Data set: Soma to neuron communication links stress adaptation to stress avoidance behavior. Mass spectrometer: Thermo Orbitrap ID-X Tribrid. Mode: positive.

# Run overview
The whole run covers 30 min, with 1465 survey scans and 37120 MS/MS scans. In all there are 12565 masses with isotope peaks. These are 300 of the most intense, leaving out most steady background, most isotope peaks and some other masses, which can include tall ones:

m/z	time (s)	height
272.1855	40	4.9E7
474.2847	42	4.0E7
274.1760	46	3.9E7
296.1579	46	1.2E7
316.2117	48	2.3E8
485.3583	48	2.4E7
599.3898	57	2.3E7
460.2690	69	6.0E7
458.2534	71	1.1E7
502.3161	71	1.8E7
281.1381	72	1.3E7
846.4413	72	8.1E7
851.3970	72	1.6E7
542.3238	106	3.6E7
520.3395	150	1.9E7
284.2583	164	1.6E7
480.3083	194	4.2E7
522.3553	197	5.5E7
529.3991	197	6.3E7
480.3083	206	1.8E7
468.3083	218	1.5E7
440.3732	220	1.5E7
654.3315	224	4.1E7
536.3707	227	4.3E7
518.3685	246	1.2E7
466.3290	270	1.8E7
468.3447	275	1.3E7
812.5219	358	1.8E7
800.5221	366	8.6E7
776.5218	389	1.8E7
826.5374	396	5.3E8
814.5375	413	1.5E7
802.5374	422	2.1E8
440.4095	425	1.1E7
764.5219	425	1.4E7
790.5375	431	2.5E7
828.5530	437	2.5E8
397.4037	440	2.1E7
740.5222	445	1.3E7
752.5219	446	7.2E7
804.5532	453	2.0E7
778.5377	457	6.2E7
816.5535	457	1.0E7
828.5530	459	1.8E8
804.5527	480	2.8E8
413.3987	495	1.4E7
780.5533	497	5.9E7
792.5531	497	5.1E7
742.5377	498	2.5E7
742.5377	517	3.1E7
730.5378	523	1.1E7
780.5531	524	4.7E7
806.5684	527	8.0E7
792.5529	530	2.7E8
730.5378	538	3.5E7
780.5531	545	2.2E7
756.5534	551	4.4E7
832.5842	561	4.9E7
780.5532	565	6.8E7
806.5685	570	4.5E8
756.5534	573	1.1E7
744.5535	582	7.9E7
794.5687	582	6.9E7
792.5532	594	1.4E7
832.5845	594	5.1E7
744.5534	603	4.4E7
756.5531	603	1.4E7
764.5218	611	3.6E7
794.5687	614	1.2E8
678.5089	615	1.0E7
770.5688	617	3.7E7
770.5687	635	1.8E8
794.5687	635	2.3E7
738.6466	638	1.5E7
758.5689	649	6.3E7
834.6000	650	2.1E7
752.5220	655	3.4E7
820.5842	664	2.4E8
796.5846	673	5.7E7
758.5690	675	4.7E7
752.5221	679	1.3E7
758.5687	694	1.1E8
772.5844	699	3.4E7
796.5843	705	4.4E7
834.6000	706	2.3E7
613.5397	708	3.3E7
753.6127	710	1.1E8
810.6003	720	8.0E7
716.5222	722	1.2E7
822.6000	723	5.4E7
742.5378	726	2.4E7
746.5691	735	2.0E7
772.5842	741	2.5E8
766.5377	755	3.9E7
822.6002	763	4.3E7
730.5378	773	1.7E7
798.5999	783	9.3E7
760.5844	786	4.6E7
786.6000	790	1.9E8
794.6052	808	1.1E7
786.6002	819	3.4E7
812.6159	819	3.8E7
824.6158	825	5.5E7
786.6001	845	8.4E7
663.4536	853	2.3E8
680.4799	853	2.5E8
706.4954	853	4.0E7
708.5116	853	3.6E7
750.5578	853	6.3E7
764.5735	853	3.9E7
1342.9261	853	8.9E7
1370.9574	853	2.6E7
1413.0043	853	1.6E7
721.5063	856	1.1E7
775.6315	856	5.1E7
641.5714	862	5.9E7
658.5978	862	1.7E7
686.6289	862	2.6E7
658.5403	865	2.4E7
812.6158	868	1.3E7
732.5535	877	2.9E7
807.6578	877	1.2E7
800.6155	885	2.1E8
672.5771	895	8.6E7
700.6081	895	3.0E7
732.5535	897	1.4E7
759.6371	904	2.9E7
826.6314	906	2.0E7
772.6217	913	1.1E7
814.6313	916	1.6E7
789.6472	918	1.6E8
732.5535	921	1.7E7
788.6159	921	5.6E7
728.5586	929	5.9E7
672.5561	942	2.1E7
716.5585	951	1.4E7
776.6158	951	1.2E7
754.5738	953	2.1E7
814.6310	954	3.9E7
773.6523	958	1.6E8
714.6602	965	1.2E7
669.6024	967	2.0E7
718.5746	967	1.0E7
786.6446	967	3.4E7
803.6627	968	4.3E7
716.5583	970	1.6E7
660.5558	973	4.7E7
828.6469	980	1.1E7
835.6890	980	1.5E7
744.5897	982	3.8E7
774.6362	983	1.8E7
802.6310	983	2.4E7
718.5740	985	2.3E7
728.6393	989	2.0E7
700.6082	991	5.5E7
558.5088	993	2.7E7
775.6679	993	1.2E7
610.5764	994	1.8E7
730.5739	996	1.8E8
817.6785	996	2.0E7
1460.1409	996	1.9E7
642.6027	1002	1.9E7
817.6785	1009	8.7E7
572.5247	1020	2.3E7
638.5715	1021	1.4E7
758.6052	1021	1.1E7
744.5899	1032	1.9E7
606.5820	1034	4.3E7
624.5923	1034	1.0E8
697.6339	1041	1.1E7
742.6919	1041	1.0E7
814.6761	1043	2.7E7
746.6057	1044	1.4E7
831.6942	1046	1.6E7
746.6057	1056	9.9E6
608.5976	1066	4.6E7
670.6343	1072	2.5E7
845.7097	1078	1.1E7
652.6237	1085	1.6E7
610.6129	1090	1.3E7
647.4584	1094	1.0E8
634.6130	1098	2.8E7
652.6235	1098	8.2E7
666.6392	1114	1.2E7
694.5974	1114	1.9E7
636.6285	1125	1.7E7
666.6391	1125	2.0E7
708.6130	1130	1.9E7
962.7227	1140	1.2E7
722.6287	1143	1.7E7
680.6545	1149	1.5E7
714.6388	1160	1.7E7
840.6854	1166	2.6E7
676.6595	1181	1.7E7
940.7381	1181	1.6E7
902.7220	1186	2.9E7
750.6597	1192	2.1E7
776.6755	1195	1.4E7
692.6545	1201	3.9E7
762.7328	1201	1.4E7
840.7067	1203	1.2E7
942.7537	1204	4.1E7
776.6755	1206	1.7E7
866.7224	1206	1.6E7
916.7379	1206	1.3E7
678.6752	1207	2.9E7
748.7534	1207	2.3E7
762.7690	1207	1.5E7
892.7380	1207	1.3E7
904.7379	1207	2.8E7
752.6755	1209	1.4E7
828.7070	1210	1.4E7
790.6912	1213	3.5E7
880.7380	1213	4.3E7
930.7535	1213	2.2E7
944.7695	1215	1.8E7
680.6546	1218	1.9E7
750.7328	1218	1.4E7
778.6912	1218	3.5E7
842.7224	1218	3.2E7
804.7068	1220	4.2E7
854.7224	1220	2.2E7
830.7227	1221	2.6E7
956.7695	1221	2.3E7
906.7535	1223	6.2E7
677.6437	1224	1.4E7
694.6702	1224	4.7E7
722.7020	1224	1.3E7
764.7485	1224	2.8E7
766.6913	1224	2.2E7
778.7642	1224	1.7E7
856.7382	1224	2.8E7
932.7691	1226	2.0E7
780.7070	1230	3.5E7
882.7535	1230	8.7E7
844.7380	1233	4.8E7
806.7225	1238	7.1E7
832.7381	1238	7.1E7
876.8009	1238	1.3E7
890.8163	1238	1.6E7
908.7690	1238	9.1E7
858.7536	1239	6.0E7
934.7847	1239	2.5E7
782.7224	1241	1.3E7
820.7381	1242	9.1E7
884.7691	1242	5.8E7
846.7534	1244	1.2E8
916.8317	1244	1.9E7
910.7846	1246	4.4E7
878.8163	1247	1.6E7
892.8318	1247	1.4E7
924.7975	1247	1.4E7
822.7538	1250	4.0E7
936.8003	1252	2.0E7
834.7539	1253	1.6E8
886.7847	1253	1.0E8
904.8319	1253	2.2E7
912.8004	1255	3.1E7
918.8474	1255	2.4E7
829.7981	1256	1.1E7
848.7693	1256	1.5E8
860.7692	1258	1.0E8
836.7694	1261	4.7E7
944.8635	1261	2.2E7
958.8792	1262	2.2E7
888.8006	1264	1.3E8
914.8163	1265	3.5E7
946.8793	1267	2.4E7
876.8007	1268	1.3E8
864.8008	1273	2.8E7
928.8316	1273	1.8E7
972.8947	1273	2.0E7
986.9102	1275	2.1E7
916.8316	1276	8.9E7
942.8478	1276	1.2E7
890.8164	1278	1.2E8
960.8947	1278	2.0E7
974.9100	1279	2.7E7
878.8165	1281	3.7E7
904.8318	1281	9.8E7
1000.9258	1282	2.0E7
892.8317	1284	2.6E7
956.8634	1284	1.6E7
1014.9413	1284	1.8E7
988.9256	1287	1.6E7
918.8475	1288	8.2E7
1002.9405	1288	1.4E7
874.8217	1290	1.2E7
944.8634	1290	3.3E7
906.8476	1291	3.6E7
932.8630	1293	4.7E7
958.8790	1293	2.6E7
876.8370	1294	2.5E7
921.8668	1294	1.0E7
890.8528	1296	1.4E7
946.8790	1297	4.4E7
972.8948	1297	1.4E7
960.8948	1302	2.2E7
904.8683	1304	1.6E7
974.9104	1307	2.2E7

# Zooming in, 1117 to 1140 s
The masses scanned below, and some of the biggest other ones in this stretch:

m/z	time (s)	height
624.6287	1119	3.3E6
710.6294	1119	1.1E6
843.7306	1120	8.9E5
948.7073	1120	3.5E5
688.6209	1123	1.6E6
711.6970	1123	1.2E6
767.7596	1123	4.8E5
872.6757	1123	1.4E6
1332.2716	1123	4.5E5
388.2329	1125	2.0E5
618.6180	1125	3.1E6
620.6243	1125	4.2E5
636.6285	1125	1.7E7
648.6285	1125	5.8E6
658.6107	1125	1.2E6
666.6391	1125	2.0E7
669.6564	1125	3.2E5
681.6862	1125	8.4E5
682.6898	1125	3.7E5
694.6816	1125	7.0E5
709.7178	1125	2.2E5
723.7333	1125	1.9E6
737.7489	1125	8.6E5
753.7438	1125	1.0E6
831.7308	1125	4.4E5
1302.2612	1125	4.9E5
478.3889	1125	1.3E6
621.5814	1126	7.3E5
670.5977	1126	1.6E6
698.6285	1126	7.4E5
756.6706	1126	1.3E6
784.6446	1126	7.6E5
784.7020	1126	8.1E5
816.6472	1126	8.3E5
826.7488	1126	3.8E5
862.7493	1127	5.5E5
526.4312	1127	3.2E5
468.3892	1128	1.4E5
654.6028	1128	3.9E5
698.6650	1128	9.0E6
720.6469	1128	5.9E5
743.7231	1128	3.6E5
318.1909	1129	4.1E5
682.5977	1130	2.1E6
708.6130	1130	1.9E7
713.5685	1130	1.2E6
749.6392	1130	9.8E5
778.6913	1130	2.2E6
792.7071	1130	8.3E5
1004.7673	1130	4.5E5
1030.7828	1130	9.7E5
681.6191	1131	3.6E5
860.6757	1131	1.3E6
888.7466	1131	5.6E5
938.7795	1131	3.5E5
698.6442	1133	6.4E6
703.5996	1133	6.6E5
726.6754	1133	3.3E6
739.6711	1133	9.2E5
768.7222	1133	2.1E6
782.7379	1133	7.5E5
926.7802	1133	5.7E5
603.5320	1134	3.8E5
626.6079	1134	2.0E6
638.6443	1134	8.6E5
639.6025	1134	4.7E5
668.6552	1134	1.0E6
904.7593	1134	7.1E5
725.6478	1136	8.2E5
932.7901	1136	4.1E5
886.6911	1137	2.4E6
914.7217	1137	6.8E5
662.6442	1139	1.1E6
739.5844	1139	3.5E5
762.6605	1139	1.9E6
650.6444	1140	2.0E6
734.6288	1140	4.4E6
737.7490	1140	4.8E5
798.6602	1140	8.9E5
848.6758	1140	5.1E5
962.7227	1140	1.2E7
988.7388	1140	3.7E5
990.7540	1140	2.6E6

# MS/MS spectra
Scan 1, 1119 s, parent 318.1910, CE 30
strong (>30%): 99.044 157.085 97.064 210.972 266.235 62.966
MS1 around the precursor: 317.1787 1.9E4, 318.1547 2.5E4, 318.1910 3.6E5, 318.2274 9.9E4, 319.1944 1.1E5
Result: Best ion formula, uncertain: C15H28NO6+.
Peaks:
  m/z 97.064 C6H9O+
  m/z 99.044 C5H7O2+
  m/z 157.085 C8H13O3+

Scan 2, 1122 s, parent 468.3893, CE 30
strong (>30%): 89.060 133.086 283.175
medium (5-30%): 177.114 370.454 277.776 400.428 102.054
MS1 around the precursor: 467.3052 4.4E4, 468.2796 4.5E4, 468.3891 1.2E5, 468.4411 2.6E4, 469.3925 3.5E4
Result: Ion formula C24H54NO7+; adduct and structure open. Likely class: Organooxygen compounds.
Peaks:
  m/z 283.175 C12H27O7+

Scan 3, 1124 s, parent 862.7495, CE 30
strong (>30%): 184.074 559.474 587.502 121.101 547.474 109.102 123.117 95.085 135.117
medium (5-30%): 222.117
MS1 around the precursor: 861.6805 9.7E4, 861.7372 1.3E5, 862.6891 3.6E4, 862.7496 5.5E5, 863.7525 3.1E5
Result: Small ions: 135.117 C10H15+, 123.117 C9H15+, 121.101 C9H13+, 95.085 C7H11+.

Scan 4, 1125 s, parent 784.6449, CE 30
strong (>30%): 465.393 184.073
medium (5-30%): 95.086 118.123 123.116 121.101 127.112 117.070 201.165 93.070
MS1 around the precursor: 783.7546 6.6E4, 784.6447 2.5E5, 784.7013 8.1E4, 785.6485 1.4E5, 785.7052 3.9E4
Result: Small ions: 121.101 C9H13+, 117.070 C9H9+, 95.086 C7H11+, 93.070 C7H9+.

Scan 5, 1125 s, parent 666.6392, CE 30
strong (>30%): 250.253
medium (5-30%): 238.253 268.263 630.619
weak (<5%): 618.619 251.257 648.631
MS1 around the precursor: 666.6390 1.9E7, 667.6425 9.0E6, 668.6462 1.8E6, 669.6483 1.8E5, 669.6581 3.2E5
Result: Likely the lipid Cer 42:1;O3 (C42H83NO4, [M+H]+).
Peaks:
  m/z 238.253 C16H32N+
  m/z 250.253 C17H32N+
  m/z 268.263 C17H34NO+
  m/z 630.619 C42H80NO2+ loss of 2 H2O

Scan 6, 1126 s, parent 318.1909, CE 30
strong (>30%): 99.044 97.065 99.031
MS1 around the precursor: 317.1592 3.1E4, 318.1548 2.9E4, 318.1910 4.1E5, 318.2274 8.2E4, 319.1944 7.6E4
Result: Best ion formula, uncertain: C15H28NO6+.
Peaks:
  m/z 97.065 C6H9O+
  m/z 99.044 C5H7O2+

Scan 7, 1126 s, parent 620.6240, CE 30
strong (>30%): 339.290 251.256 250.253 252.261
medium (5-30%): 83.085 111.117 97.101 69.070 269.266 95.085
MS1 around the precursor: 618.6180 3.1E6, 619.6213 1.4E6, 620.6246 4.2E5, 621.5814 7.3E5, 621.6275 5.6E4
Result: Small ions: 111.117 C8H15+, 97.101 C7H13+, 95.085 C7H11+, 83.085 C6H11+, 69.070 C5H9+.

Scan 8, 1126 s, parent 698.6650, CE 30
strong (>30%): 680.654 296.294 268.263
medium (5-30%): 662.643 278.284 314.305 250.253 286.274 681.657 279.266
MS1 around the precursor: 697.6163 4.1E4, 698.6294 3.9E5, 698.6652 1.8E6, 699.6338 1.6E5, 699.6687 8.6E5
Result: Likely formula C43H87NO5 ([M+H]+, ion C43H88NO5+). Likely class: Sphingolipids.
Peaks:
  m/z 250.253 C17H32N+
  m/z 268.263 C17H34NO+
  m/z 278.284 C19H36N+
  m/z 286.274 C17H36NO2+
  m/z 296.294 C19H38NO+
  m/z 314.305 C19H40NO2+
  m/z 662.643 C43H84NO3+ loss of 2 H2O
  m/z 680.654 C43H86NO4+ loss of H2O

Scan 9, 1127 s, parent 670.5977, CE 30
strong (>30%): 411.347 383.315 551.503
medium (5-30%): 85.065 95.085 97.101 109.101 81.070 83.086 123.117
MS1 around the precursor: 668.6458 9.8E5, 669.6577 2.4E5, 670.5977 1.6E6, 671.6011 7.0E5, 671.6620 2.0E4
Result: Best ion formula, uncertain: C40H80NO6+.
Peaks:
  m/z 81.070 C6H9+
  m/z 83.086 C6H11+
  m/z 85.065 C5H9O+
  m/z 95.085 C7H11+
  m/z 97.101 C7H13+
  m/z 109.101 C8H13+
  m/z 123.117 C9H15+
  m/z 383.315 C23H43O4+
  m/z 411.347 C25H47O4+
  m/z 551.503 C35H67O4+

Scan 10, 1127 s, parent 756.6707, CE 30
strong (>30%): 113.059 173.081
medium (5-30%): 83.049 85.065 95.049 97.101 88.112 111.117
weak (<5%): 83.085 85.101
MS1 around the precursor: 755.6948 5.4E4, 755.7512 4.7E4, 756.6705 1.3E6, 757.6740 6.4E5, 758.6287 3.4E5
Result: Best ion formula, uncertain: C45H90NO7+.
Peaks:
  m/z 83.049 C5H7O+
  m/z 83.085 C6H11+
  m/z 85.065 C5H9O+
  m/z 95.049 C6H7O+
  m/z 97.101 C7H13+
  m/z 111.117 C8H15+
  m/z 113.059 C6H9O2+
  m/z 173.081 C8H13O4+

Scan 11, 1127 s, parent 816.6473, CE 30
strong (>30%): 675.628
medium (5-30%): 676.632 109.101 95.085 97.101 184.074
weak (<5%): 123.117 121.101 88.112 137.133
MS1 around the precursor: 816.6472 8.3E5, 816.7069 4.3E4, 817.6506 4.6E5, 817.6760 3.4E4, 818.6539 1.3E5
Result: Ion formula C46H91NO8P+; adduct and structure open. Likely class: Glycerophospholipids.
Peaks:
  m/z 95.085 C7H11+
  m/z 97.101 C7H13+
  m/z 109.101 C8H13+
  m/z 675.628 C44H83O4+

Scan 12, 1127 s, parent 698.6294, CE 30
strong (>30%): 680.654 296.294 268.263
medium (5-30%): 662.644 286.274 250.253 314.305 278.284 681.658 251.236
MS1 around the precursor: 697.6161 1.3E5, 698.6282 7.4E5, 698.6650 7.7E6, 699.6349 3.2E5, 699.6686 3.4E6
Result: Best ion formula, uncertain: C42H84NO6+. This ion alone may not settle the call. The spectrum may be mixed.
Peaks:
  m/z 250.253 C17H32N+
  m/z 251.236 C17H31O+
  m/z 268.263 C17H34NO+
  m/z 278.284 C19H36N+
  m/z 286.274 C17H36NO2+
  m/z 296.294 C19H38NO+
  m/z 314.305 C19H40NO2+

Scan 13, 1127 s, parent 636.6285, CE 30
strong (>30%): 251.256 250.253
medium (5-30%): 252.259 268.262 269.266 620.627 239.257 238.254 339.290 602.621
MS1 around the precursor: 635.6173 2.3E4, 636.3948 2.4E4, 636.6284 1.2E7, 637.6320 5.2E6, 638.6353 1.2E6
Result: Ion formula C41H82NO3+; adduct and structure open. Some main peaks are unassigned, so the spectrum may be mixed.

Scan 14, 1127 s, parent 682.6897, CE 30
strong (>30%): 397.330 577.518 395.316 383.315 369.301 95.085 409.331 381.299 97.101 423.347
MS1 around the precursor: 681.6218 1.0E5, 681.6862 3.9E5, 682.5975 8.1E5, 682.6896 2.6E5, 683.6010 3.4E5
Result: Ion formula C43H89N2O3+; adduct and structure open. What was isolated is the M+1 isotope of that ion. The spectrum may be mixed.

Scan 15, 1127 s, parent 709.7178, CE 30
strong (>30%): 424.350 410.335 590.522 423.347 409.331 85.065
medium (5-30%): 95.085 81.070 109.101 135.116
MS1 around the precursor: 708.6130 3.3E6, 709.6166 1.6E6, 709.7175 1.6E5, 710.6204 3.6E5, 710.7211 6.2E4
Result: Small ions: 135.116 C10H15+, 109.101 C8H13+, 95.085 C7H11+, 85.065 C5H9O+, 81.070 C6H9+. The spectrum may be mixed.

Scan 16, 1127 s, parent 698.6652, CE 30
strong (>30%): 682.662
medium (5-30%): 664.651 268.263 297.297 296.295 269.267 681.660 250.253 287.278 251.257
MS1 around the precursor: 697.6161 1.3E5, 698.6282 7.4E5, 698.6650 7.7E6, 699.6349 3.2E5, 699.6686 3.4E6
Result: Best ion formula, uncertain: C43H88NO5+. Some main peaks are unassigned, so the spectrum may be mixed.

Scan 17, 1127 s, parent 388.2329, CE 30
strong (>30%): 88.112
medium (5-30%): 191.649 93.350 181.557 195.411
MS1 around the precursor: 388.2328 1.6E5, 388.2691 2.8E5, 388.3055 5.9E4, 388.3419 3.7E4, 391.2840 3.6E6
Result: Best ion formula, uncertain: C19H34NO7+. This scan alone may not settle the call. The spectrum may be mixed.
Peaks:
  m/z 88.112 C5H14N+

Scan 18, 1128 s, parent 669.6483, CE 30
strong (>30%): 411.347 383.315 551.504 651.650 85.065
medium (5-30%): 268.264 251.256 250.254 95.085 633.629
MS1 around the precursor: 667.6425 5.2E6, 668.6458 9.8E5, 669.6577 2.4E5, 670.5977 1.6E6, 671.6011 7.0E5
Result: Small ions: 95.085 C7H11+, 85.065 C5H9O+. Candidate ion formulas, none certain: C41H85N2O4+ 0.09.

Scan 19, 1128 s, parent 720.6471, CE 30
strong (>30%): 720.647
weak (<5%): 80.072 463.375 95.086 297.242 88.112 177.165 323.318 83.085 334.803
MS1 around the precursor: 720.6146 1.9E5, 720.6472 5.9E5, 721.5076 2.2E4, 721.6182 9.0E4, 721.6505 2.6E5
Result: Elutes with scan 8, and the two masses fit one molecule, C43H87NO5, as [M+H]+ there and [M+Na]+ here. So this ion is probably C43H87NNaO5+.
Peaks:
  m/z 83.085 C6H11+
  m/z 88.112 C5H14N+
  m/z 95.086 C7H11+
  m/z 297.242 C18H33O3+
  m/z 463.375 C27H52NaO4+
  m/z 720.647 C43H87NNaO5+ (precursor)

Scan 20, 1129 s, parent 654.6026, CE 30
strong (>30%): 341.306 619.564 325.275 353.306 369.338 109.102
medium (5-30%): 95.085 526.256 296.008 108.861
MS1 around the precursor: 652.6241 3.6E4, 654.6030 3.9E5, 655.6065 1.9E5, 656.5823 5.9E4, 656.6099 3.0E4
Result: Ion formula C40H80NO5+; adduct and structure open. Likely class: Glycerolipids.
Peaks:
  m/z 95.085 C7H11+
  m/z 109.102 C8H13+
  m/z 325.275 C23H35N+•
  m/z 341.306 C24H39N+•
  m/z 353.306 C25H39N+•
  m/z 619.564 C40H75O4+ loss of H2O + NH3

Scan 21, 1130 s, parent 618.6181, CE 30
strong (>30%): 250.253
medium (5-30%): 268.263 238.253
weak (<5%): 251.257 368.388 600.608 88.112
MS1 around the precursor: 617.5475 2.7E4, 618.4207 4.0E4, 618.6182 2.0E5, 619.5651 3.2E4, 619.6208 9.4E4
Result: Appears at about the same time as scan 13, and the two masses fit one molecule, C41H81NO3, as [M+H]+ there and [M+H-H2O]+ here. So this ion is probably C41H80NO2+.
Peaks:
  m/z 238.253 C16H32N+
  m/z 250.253 C17H32N+
  m/z 268.263 C17H34NO+

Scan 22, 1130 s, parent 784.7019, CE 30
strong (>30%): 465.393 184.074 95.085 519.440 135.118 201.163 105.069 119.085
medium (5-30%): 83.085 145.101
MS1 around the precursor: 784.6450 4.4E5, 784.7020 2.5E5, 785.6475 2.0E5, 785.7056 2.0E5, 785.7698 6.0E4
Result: Small ions: 119.085 C9H11+, 105.069 C8H9+, 95.085 C7H11+, 83.085 C6H11+. The spectrum may be mixed.

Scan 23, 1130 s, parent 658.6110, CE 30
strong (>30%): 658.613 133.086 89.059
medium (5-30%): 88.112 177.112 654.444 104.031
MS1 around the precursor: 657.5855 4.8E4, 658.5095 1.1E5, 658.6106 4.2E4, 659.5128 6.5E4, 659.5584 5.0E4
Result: Comes out with scan 13, and together they fit one molecule, C41H81NO3, as [M+H]+ there and [M+Na]+ here. Tentatively the lipid Cer 41:1;O2 (C41H81NO3, [M+Na]+). The spectrum may be mixed.
Peaks:
  m/z 88.112 C5H14N+
  m/z 658.613 C41H81NNaO3+ (precursor)

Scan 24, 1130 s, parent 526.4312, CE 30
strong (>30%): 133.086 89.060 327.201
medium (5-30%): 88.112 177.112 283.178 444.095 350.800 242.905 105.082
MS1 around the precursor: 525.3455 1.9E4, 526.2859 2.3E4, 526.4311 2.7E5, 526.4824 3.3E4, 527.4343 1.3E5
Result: Ion formula C27H60NO8+; adduct and structure open. Likely class: Organooxygen compounds.
Peaks:
  m/z 327.201 C14H31O8+

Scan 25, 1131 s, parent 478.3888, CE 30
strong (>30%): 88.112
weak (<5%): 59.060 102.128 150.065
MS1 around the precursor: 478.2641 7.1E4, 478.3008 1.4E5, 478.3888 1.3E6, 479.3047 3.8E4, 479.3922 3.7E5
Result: Ion formula C29H52NO4+; adduct and structure open.
Peaks:
  m/z 88.112 C5H14N+

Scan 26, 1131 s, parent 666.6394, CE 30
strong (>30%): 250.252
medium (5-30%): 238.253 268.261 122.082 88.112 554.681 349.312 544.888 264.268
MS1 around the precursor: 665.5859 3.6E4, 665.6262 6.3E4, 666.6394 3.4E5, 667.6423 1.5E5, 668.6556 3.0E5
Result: Likely formula C42H83NO4 ([M+H]+, ion C42H84NO4+).
Peaks:
  m/z 88.112 C5H14N+
  m/z 238.253 C16H32N+
  m/z 250.252 C17H32N+
  m/z 264.268 C18H34N+

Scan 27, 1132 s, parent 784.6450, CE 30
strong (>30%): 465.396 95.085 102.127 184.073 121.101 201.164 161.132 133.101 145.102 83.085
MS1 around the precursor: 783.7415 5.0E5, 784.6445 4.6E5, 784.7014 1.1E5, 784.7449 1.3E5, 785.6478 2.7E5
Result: Small ions: 161.132 C12H17+, 133.101 C10H13+, 121.101 C9H13+, 102.127 C6H16N+, 95.085 C7H11+, 83.085 C6H11+.

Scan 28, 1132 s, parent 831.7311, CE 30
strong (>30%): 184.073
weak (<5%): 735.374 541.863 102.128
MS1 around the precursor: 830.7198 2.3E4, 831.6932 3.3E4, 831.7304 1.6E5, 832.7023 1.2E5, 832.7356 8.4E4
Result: Likely the lipid SM 43:0;O2 (C48H99N2O6P, [M+H]+).
Peaks:
  m/z 184.073 C5H15NO4P+

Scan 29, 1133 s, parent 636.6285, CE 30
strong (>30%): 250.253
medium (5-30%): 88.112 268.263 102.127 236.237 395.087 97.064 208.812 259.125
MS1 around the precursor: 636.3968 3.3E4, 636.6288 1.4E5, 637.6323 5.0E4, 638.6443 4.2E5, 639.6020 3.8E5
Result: Appears at about the same time as scan 23, and together they fit one molecule, C41H81NO3, as [M+Na]+ there and [M+H]+ here. Likely the lipid Cer 41:1;O2 (C41H81NO3, [M+H]+).
Peaks:
  m/z 88.112 C5H14N+
  m/z 97.064 C6H9O+
  m/z 102.127 C6H16N+
  m/z 236.237 C16H30N+
  m/z 250.253 C17H32N+
  m/z 268.263 C17H34NO+

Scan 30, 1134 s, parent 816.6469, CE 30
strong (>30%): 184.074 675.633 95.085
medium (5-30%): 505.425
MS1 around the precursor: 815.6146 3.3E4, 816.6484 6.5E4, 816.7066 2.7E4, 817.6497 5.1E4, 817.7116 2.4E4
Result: Ion formula C46H91NO8P+; adduct and structure open. Likely class: Glycerophospholipids.
Peaks:
  m/z 95.085 C7H11+
  m/z 184.074 C5H15NO4P+
  m/z 505.425 C32H57O4+

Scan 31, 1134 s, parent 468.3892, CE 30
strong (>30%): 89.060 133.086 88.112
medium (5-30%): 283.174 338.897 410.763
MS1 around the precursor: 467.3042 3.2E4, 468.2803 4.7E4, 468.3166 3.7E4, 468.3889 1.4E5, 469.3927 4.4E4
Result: Best ion formula, uncertain: C24H54NO7+. Likely class: Organooxygen compounds.
Peaks:
  m/z 283.174 C12H27O7+

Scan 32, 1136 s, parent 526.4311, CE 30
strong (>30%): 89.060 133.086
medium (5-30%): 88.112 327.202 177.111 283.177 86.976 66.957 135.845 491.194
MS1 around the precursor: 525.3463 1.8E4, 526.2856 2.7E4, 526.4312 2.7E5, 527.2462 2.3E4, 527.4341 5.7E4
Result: Ion formula C27H60NO8+; adduct and structure open. Likely class: Organooxygen compounds.
Peaks:
  m/z 327.202 C14H31O8+

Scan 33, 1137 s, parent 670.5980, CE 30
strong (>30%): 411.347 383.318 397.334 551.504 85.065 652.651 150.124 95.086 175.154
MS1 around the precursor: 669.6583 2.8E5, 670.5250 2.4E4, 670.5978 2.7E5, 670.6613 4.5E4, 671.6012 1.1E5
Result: Ion formula C40H80NO6+; adduct and structure open. This scan alone may not settle the call.

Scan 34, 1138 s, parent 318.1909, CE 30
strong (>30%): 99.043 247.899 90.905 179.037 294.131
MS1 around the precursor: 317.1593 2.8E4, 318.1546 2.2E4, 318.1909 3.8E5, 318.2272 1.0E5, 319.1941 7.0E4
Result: Best ion formula, uncertain: C15H28NO6+. This scan alone may not settle the call. Some main peaks are unassigned, so the spectrum may be mixed.

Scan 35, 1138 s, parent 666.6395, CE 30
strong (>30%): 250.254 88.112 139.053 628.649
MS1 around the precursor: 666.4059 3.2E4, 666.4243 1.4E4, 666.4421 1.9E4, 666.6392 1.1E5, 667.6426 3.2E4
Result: Best ion formula, uncertain: C42H84NO4+.

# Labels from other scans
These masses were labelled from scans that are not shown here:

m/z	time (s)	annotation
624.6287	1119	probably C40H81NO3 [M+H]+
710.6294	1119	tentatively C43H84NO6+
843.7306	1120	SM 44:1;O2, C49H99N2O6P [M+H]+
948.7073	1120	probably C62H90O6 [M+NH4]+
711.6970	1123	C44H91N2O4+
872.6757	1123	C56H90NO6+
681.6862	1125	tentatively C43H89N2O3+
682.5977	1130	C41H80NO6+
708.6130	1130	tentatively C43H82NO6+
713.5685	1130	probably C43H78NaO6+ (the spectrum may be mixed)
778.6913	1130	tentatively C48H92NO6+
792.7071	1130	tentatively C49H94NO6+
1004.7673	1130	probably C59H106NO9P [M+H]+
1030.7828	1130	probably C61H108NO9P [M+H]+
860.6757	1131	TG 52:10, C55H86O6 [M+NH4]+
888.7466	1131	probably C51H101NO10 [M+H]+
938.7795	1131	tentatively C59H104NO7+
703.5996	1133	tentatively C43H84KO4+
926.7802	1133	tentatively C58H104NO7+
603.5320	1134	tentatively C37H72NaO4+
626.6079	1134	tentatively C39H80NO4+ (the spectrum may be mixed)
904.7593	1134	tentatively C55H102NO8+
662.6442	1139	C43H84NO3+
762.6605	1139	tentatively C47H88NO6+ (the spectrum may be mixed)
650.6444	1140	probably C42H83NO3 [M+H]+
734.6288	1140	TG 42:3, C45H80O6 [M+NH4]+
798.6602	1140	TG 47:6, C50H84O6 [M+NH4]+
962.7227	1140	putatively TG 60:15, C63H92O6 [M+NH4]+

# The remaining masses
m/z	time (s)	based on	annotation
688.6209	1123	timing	probably [M+Na]+ of the molecule that gives 666.6391 (likely Cer 42:1;O3)
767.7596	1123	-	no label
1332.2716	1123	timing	probably [2M+H]+ of the molecule that gives 666.6391 (likely Cer 42:1;O3)
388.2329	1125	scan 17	tentatively C19H34NO7+ (the spectrum may be mixed)
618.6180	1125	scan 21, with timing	probably [M+H-H2O]+ of the molecule that gives 636.6285 (likely Cer 41:1;O2)
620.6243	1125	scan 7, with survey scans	probably an isotope peak of 618.6180
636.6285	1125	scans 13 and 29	likely Cer 41:1;O2, C41H81NO3 [M+H]+
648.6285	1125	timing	probably [M+H-H2O]+ of the molecule that gives 666.6391 (likely Cer 42:1;O3)
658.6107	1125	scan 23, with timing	probably [M+Na]+ of the molecule that gives 636.6285 (likely Cer 41:1;O2)
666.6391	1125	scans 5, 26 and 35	likely Cer 42:1;O3, C42H83NO4 [M+H]+
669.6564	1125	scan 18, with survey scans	probably an isotope peak of 666.6391
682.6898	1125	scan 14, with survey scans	probably an isotope peak of 681.6862
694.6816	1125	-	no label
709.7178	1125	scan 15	no label
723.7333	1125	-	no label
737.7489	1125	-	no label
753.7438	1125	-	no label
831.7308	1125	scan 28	likely SM 43:0;O2, C48H99N2O6P [M+H]+
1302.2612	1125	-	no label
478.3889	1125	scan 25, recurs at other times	C29H52NO4+ (perhaps background, or a peak's tail)
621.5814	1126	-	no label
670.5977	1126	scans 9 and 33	tentatively C40H80NO6+
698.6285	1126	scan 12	tentatively C42H84NO6+ (the spectrum may be mixed)
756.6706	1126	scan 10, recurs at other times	tentatively C45H90NO7+ (perhaps background, or a peak's tail)
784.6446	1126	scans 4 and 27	no label
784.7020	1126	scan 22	no label
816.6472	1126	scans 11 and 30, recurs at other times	C46H91NO8P+ (perhaps background, or a peak's tail)
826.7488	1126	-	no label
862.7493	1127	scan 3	no label
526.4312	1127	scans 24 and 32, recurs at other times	C27H60NO8+ (perhaps background, or a peak's tail)
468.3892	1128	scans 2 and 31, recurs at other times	C24H54NO7+ (perhaps background, or a peak's tail)
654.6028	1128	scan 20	C40H80NO5+
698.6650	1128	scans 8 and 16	probably C43H87NO5 [M+H]+
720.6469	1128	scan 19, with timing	probably [M+Na]+ of the molecule that gives 698.6650 (C43H87NO5)
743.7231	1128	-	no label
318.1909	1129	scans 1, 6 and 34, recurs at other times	tentatively C15H28NO6+ (perhaps background, or a peak's tail)
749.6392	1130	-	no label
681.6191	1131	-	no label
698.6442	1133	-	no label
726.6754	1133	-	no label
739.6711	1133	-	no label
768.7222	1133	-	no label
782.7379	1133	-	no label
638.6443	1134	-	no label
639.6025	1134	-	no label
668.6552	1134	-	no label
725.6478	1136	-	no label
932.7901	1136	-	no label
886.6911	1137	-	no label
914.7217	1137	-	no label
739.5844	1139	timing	probably [M+Na]+ of the molecule that gives 734.6288 (TG 42:3)
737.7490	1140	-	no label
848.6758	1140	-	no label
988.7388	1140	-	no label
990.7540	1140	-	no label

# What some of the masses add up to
- At 1125 s, 4 masses probably come from one molecule, likely Cer 42:1;O3 (C42H83NO4): 666.6391 [M+H]+, 688.6209 [M+Na]+, 648.6285 [M+H-H2O]+ and 1332.2716 [2M+H]+.
- At 1125 s, 3 masses probably come from one molecule, likely Cer 41:1;O2 (C41H81NO3): 636.6285 [M+H]+, 658.6107 [M+Na]+ and 618.6180 [M+H-H2O]+.
- At 1128 s, 2 masses probably come from one molecule, C43H87NO5: 698.6650 [M+H]+ and 720.6469 [M+Na]+.
- At 1140 s, 2 masses probably come from one molecule, TG 42:3 (C45H80O6): 734.6288 [M+NH4]+ and 739.5844 [M+Na]+.